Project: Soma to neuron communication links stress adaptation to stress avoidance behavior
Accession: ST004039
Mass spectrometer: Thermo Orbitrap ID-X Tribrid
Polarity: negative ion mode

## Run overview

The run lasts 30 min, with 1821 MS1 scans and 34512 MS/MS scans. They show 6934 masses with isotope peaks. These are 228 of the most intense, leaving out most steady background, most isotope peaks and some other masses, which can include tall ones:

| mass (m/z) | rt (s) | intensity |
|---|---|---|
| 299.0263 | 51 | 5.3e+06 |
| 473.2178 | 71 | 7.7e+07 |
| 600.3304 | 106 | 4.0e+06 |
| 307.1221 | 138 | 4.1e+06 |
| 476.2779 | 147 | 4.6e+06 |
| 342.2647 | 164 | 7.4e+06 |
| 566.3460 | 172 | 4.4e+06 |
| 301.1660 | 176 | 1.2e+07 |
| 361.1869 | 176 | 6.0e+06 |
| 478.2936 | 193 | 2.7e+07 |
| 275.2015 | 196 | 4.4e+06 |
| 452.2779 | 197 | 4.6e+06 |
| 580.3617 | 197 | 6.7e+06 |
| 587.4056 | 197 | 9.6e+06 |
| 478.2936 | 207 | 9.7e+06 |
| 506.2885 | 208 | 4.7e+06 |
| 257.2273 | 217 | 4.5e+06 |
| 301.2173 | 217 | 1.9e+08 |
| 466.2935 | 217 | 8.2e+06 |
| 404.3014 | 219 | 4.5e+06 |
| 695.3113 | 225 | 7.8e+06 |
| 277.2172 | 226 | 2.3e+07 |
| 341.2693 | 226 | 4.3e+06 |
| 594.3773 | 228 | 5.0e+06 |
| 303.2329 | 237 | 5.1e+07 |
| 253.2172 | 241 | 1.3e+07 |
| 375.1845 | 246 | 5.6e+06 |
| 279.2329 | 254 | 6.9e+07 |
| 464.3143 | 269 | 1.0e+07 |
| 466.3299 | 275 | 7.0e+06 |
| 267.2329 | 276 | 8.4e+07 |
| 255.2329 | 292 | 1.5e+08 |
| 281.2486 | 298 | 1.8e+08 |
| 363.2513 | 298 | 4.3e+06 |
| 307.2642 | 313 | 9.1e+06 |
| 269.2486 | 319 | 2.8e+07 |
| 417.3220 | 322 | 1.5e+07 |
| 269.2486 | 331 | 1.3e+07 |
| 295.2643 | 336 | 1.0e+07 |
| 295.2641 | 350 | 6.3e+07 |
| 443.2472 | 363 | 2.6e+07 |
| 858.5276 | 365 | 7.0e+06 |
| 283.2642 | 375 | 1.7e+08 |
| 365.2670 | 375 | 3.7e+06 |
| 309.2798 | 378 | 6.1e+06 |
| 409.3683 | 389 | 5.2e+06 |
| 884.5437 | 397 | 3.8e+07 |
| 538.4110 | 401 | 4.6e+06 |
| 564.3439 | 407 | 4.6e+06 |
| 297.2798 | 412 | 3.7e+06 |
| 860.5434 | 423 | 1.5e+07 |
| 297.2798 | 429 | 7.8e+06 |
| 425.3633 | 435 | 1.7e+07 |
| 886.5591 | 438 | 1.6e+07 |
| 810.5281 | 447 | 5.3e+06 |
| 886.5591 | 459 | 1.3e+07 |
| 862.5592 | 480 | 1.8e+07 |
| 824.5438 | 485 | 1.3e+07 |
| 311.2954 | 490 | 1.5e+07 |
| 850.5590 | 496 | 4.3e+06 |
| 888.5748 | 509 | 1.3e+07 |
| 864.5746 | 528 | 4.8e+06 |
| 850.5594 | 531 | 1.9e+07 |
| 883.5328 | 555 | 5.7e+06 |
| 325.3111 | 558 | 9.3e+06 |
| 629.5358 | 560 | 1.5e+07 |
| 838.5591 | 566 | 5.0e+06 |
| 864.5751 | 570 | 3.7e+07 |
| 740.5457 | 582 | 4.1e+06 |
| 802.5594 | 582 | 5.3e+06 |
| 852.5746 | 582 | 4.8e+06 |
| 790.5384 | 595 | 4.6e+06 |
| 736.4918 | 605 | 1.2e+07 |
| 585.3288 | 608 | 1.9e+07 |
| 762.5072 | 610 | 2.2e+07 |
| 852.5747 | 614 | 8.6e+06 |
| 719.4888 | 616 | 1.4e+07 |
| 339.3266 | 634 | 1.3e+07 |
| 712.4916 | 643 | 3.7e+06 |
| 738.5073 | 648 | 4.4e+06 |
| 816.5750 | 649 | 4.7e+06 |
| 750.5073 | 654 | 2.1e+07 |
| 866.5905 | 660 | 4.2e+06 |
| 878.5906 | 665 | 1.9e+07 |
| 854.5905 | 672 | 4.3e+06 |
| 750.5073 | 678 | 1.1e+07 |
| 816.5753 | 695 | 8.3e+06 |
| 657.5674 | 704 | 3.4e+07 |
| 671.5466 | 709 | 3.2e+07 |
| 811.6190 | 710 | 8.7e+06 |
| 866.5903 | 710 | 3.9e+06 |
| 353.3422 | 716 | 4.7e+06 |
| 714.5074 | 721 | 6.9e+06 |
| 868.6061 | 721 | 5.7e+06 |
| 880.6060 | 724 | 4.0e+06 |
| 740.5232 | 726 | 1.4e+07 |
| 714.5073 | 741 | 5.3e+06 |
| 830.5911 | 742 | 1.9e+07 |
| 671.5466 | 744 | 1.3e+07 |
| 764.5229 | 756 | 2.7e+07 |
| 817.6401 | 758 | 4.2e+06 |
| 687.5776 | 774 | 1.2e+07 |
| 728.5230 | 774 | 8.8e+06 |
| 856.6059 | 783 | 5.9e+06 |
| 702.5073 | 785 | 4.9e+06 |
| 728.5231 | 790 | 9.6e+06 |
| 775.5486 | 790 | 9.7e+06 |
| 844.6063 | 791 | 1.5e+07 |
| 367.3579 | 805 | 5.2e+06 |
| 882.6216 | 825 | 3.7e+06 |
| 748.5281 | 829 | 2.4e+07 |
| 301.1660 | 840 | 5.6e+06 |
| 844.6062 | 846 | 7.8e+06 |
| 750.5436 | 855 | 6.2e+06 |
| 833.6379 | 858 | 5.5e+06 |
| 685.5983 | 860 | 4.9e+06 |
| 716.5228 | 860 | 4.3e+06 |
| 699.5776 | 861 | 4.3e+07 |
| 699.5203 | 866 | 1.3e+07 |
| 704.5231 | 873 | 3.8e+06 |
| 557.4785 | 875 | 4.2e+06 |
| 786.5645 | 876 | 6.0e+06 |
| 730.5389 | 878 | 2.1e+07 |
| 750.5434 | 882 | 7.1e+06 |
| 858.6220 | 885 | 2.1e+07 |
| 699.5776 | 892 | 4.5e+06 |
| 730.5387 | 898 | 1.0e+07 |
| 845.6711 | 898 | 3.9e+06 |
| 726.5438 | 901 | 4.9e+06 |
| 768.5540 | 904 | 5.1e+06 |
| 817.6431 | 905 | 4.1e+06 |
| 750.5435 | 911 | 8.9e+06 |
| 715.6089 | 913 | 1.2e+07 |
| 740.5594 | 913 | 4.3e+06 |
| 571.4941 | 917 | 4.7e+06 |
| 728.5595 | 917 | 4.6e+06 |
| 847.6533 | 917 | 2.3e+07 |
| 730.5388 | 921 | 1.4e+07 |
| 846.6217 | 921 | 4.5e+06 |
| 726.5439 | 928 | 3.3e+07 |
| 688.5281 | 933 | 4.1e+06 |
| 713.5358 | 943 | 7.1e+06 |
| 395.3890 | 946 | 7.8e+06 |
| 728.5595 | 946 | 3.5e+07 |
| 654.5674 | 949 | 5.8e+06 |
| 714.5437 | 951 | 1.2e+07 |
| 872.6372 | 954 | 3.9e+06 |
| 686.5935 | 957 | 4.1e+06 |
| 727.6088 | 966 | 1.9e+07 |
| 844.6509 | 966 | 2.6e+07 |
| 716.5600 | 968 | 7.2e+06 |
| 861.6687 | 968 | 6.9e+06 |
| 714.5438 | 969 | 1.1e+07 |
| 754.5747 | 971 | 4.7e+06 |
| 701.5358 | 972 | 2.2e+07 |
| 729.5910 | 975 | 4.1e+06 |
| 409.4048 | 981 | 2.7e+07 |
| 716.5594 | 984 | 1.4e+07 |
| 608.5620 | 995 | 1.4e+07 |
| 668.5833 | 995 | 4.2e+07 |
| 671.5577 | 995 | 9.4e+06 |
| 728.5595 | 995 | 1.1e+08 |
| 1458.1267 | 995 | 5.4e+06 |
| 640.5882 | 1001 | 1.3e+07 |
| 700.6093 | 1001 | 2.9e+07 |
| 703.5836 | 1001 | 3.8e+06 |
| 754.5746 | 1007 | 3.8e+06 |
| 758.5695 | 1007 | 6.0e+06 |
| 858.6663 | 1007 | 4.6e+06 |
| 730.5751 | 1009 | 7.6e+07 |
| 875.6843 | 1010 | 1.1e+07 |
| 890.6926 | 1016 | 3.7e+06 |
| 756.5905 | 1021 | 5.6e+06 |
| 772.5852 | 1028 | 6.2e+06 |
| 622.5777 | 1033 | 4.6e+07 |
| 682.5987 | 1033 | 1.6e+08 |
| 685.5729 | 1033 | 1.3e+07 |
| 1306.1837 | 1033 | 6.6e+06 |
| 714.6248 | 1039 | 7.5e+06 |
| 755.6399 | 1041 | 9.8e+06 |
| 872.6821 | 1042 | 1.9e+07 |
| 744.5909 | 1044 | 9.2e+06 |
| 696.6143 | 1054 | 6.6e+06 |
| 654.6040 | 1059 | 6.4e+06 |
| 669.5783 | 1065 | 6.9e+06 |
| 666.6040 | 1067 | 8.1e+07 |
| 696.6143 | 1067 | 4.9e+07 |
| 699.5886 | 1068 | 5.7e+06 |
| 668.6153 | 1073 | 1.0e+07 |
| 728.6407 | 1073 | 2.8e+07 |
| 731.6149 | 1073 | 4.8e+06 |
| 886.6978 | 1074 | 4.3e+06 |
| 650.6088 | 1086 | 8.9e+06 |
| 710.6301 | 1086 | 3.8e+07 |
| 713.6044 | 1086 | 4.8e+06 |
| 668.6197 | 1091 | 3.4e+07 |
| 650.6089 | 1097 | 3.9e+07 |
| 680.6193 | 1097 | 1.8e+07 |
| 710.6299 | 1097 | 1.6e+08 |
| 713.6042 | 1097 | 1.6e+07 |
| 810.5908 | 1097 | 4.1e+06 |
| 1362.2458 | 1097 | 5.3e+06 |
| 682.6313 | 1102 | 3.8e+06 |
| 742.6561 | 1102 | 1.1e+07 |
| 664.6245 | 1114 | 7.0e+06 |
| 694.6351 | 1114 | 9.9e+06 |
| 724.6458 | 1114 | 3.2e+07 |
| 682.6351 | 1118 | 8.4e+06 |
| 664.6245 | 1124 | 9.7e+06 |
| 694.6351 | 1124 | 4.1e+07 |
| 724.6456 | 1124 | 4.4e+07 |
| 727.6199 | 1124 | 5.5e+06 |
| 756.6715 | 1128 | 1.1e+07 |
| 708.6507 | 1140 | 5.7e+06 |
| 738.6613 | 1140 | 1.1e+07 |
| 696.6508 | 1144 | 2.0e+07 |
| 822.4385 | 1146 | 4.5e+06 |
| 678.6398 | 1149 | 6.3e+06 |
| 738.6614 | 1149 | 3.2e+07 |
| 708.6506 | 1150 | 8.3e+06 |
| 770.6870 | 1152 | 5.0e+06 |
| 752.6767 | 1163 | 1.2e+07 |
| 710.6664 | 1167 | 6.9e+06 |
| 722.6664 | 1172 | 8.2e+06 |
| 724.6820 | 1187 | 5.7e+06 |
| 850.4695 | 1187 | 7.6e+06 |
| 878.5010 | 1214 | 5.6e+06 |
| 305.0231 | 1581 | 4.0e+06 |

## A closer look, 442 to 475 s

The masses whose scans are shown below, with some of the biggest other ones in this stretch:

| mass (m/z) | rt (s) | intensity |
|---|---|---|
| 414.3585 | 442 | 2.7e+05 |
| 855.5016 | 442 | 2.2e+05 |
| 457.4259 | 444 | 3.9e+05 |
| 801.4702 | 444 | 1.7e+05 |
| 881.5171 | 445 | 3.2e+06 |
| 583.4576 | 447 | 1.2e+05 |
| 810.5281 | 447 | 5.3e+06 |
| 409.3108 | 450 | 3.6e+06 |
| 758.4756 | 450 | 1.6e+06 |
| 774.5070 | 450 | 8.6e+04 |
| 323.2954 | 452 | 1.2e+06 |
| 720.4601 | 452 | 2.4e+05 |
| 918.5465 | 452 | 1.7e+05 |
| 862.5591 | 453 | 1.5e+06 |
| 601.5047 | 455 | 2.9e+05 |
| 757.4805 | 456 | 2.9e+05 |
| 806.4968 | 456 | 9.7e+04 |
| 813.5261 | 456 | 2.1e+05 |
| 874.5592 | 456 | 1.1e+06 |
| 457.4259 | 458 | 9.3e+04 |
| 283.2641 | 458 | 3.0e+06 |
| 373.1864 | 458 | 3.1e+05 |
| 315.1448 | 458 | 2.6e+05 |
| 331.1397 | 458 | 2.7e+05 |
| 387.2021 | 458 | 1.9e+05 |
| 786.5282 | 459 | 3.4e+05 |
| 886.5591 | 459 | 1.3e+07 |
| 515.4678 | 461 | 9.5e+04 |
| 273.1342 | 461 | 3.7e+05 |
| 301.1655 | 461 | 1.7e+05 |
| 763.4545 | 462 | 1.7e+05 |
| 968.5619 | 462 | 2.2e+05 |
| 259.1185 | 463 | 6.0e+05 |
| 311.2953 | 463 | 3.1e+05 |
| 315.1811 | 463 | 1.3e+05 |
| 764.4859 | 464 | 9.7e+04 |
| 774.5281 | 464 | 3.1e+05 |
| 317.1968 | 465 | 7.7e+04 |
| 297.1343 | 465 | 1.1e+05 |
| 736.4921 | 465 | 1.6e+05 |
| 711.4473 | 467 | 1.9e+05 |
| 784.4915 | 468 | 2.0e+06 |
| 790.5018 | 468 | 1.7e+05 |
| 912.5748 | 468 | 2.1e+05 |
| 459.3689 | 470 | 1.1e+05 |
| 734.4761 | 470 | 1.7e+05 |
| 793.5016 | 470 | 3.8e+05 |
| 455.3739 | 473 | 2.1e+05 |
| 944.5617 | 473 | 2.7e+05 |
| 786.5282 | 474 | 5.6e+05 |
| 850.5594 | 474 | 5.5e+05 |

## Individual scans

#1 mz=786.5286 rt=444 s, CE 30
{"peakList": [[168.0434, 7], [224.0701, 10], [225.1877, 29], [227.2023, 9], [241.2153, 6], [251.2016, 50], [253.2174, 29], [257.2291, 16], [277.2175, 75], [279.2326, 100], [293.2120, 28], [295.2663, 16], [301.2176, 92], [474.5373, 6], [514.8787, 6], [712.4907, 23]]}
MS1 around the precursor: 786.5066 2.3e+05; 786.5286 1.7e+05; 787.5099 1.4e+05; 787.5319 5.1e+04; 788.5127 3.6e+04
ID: Likely formula C40H74NO8P ([M+CH3COO]-, ion C42H77NO10P-). Likely class: Glycerophospholipids.
Assigned peaks: 168.0434 = C4H11NO4P- | 224.0701 = C7H15NO5P- | 227.2023 = C14H27O2- | 251.2016 = C16H27O2- | 253.2174 = C16H29O2- | 277.2175 = C18H29O2- | 279.2326 = C18H31O2- | 293.2120 = C18H29O3- | 301.2176 = C20H29O2- | 712.4907 = C39H71NO8P- (loss of C3H6O2)

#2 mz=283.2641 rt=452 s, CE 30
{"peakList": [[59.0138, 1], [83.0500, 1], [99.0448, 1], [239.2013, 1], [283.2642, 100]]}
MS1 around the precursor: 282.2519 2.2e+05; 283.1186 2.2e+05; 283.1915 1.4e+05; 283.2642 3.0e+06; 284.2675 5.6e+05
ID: Ion formula C18H35O2-; adduct and structure open. May be an in-source fragment.
Assigned peaks: 59.0138 = C2H3O2- | 83.0500 = C5H7O- | 99.0448 = C5H7O2- | 239.2013 = C15H27O2- (loss of C3H8) | 283.2642 = precursor

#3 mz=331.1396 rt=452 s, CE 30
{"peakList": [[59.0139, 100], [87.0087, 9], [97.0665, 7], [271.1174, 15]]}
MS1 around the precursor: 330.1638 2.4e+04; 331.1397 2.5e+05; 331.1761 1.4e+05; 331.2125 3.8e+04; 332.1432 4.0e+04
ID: Ion formula C15H23O8-; adduct and structure open.
Assigned peaks: 59.0139 = C2H3O2- | 87.0087 = C3H3O3- | 97.0665 = C6H9O-

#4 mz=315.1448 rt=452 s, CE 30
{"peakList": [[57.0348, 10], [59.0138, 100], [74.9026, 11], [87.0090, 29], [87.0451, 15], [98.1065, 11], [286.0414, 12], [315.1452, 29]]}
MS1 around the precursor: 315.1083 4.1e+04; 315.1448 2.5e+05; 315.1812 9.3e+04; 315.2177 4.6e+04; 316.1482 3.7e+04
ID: Ion formula C15H23O7-; adduct and structure open.
Assigned peaks: 57.0348 = C3H5O- | 59.0138 = C2H3O2- | 87.0090 = C3H3O3- | 87.0451 = C4H7O2- | 315.1452 = precursor

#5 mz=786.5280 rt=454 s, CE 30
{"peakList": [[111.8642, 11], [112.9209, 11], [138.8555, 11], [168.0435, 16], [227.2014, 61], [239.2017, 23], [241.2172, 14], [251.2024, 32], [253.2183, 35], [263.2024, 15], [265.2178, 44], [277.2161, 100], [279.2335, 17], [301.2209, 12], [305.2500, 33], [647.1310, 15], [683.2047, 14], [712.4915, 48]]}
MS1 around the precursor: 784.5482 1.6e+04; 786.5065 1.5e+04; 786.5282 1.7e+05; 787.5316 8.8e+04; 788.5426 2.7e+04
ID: Fragments are those of a phosphatidylcholine. Mass fits PC 32:3, C40H74NO8P, as [M+CH3COO]-.
Assigned peaks: 168.0435 = C4H11NO4P- | 227.2014 = C14H27O2- | 239.2017 = C15H27O2- | 241.2172 = C15H29O2- | 251.2024 = C16H27O2- | 263.2024 = C17H27O2- | 265.2178 = C17H29O2- | 279.2335 = C18H31O2- | 712.4915 = C39H71NO8P- (loss of C3H6O2)

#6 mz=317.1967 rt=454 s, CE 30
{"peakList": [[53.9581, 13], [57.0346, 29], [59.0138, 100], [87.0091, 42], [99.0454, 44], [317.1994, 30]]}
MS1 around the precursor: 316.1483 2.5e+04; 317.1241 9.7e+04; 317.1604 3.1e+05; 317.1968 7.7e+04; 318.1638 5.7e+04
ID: Ion formula C16H29O6-; adduct and structure open.
Assigned peaks: 57.0346 = C3H5O- | 59.0138 = C2H3O2- | 87.0091 = C3H3O3- | 99.0454 = C5H7O2- | 317.1994 = precursor

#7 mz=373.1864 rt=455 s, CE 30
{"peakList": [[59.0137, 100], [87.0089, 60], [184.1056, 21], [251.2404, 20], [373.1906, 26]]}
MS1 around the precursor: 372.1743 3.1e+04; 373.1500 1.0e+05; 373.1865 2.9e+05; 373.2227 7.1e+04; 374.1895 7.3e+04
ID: Ion formula C18H29O8-; adduct and structure open.
Assigned peaks: 59.0137 = C2H3O2- | 87.0089 = C3H3O3- | 373.1906 = precursor

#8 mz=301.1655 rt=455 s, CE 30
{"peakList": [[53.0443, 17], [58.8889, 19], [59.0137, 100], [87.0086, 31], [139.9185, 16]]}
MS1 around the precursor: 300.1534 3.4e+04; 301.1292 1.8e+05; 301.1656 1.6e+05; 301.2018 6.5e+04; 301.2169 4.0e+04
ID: Ion formula C15H25O6-; adduct and structure open.
Assigned peaks: 59.0137 = C2H3O2- | 87.0086 = C3H3O3-

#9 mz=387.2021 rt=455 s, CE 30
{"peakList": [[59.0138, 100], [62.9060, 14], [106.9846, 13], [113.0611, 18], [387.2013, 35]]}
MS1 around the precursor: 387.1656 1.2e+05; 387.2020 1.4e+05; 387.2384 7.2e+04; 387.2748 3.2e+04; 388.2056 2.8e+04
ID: Ion formula C19H31O8-; adduct and structure open.
Assigned peaks: 59.0138 = C2H3O2- | 113.0611 = C6H9O2- | 387.2013 = precursor

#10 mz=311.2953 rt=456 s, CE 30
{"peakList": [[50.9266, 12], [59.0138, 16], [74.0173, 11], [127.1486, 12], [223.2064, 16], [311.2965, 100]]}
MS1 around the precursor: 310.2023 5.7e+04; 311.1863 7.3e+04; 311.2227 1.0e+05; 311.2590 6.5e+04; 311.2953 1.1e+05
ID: Ion formula C20H39O2-; adduct and structure open.
Chance of each structure for C20H40O2 [M-H]-: phytanate, CC(C)CCCC(C)CCCC(C)CCCC(C)CC(=O)O (25%) | other (75%)
Assigned peaks: 59.0138 = C2H3O2- | 127.1486 = C9H19- | 223.2064 = C15H27O- (loss of C5H12O) | 311.2965 = precursor

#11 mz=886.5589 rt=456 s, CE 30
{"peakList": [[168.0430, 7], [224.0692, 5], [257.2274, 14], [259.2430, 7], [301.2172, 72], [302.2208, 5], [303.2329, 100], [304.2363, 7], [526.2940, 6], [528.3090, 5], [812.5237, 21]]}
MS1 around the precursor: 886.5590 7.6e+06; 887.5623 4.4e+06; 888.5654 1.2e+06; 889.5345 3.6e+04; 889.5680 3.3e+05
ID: PC 20:4_20:5, C48H78NO8P, [M+CH3COO]-; phosphatidylcholine by its class-specific fragments.
Assigned peaks: 168.0430 = C4H11NO4P- | 224.0692 = C7H15NO5P- | 257.2274 = C19H29- | 259.2430 = C19H31- | 301.2172 = C20H29O2- | 303.2329 = C20H31O2- | 526.2940 = C27H45NO7P- | 528.3090 = C27H47NO7P- | 812.5237 = C47H75NO8P- (loss of C3H6O2)

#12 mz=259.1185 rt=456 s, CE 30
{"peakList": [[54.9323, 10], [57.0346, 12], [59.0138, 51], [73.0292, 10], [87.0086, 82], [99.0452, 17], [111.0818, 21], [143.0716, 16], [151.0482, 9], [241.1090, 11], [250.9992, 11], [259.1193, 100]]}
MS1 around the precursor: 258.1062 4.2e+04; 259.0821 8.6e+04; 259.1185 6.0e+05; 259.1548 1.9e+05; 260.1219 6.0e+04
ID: Ion formula C12H19O6-; adduct and structure open.
Assigned peaks: 57.0346 = C3H5O- | 59.0138 = C2H3O2- | 73.0292 = C3H5O2- | 87.0086 = C3H3O3- | 99.0452 = C5H7O2- | 111.0818 = C7H11O- | 143.0716 = C7H11O3- | 241.1090 = C12H17O5- (loss of H2O) | 259.1193 = precursor

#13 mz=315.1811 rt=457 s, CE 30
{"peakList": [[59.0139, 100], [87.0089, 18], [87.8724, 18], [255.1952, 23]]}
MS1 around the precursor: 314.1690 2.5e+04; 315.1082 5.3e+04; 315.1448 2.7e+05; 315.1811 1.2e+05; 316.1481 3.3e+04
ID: Ion formula C16H27O6-; adduct and structure open.
Assigned peaks: 59.0139 = C2H3O2- | 87.0089 = C3H3O3-

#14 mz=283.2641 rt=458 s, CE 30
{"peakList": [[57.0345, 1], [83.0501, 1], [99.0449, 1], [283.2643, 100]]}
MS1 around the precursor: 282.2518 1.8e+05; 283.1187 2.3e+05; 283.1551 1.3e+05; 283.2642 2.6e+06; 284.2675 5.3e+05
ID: Ion formula C18H35O2-; adduct and structure open. May be an in-source fragment.
Assigned peaks: 57.0345 = C3H5O- | 83.0501 = C5H7O- | 99.0449 = C5H7O2- | 283.2643 = precursor

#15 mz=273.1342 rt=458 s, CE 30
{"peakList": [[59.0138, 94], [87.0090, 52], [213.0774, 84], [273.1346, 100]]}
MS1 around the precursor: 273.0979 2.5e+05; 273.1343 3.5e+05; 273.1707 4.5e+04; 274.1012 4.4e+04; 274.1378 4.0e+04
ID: Ion formula C13H21O6-; adduct and structure open.
Assigned peaks: 59.0138 = C2H3O2- | 87.0090 = C3H3O3- | 213.0774 = C10H13O5- (loss of C3H8O) | 273.1346 = precursor

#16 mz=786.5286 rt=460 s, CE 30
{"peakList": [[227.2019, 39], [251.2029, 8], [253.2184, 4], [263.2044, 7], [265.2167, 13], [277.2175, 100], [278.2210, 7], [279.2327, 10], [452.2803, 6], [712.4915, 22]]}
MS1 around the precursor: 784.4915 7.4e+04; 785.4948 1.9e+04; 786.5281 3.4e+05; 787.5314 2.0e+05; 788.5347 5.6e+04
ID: PC 14:0_18:3, C40H74NO8P, [M+CH3COO]-; phosphatidylcholine by its class-specific fragments. Double-bond positions are not determined.
Assigned peaks: 227.2019 = C14H27O2- | 265.2167 = C17H29O2- | 277.2175 = C18H29O2- | 279.2327 = C18H31O2- | 712.4915 = C39H71NO8P- (loss of C3H6O2)

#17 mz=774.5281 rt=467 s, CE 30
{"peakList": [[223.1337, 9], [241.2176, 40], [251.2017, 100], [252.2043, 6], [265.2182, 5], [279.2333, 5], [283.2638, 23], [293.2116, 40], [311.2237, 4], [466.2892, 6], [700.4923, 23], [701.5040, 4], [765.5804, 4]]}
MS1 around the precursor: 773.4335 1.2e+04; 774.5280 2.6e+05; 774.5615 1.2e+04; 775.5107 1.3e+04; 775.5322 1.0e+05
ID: phosphatidylcholine; PC 15:0_16:2; C39H74NO8P; [M+CH3COO]-.
Assigned peaks: 223.1337 = C13H19O3- | 241.2176 = C15H29O2- | 251.2017 = C16H27O2- | 265.2182 = C17H29O2- | 279.2333 = C18H31O2- | 283.2638 = C18H35O2- | 293.2116 = C18H29O3- | 311.2237 = C18H31O4- | 700.4923 = C38H71NO8P- (loss of C3H6O2)

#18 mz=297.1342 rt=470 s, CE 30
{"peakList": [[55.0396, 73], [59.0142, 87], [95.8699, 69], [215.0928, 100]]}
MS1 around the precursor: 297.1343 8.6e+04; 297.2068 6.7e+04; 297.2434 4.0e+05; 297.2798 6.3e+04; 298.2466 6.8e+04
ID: Tentative composition C15H21O6-. The spectrum may be mixed.
Assigned peaks: 59.0142 = C2H3O2- | 215.0928 = C10H15O5- (loss of C5H6O)

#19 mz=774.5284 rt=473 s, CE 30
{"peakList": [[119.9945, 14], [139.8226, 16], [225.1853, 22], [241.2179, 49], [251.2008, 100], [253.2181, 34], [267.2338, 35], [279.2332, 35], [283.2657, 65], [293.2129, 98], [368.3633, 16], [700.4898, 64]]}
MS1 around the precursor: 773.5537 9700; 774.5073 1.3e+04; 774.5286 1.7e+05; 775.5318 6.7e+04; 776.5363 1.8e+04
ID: phosphatidylcholine; PC 31:2; C39H74NO8P; [M+CH3COO]-. Sum composition; the individual chains are not resolved.
Assigned peaks: 119.9945 = C2H2NO5- | 225.1853 = C14H25O2- | 241.2179 = C15H29O2- | 251.2008 = C16H27O2- | 253.2181 = C16H29O2- | 267.2338 = C17H31O2- | 279.2332 = C18H31O2- | 293.2129 = C18H29O3-

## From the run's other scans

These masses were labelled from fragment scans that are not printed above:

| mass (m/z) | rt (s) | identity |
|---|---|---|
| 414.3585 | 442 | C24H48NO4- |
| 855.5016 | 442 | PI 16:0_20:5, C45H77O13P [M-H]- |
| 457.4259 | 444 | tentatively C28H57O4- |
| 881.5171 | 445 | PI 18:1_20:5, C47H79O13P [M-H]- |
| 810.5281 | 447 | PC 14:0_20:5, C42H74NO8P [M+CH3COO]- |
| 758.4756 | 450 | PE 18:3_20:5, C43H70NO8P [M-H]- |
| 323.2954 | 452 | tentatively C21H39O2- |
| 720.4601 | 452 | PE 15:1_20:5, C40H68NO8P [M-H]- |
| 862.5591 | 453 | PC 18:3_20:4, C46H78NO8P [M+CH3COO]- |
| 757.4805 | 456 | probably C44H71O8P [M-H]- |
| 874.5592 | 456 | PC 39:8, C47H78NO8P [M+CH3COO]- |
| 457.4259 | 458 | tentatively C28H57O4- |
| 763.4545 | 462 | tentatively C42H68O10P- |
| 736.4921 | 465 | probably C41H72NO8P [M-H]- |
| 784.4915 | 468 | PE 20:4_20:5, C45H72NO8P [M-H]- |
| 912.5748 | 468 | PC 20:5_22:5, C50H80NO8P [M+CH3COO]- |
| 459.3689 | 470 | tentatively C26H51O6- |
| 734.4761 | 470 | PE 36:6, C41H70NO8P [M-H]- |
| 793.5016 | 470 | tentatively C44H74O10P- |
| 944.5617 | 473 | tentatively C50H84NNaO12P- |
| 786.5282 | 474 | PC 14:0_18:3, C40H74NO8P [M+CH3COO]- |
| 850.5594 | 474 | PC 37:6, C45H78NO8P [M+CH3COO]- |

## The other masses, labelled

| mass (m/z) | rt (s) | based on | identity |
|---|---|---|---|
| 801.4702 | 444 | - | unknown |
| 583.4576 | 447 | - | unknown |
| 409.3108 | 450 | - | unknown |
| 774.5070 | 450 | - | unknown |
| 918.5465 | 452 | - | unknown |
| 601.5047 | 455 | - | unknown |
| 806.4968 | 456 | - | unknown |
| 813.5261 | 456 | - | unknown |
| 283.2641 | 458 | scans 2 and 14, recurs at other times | C18H35O2- (perhaps background, or a peak's tail) |
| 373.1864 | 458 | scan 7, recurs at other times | C18H29O8- (perhaps background, or a peak's tail) |
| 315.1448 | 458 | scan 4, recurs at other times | C15H23O7- (perhaps background, or a peak's tail) |
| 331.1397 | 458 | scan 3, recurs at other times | C15H23O8- (perhaps background, or a peak's tail) |
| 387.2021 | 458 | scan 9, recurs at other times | C19H31O8- (perhaps background, or a peak's tail) |
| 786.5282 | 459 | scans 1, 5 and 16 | PC 32:3, C40H74NO8P [M+CH3COO]- |
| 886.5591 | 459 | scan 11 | PC 20:4_20:5, C48H78NO8P [M+CH3COO]- |
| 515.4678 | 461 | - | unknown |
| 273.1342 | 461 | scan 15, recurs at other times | C13H21O6- (perhaps background, or a peak's tail) |
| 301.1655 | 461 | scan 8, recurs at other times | C15H25O6- (perhaps background, or a peak's tail) |
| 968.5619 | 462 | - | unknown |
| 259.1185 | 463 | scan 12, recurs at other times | C12H19O6- (perhaps background, or a peak's tail) |
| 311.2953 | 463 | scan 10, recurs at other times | C20H39O2- (perhaps background, or a peak's tail) |
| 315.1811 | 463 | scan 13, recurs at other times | C16H27O6- (perhaps background, or a peak's tail) |
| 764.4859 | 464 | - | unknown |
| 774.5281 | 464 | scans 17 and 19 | PC 15:0_16:2, C39H74NO8P [M+CH3COO]- |
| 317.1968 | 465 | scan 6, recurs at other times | C16H29O6- (perhaps background, or a peak's tail) |
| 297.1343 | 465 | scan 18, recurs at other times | tentatively C15H21O6- (the spectrum may be mixed) (perhaps background, or a peak's tail) |
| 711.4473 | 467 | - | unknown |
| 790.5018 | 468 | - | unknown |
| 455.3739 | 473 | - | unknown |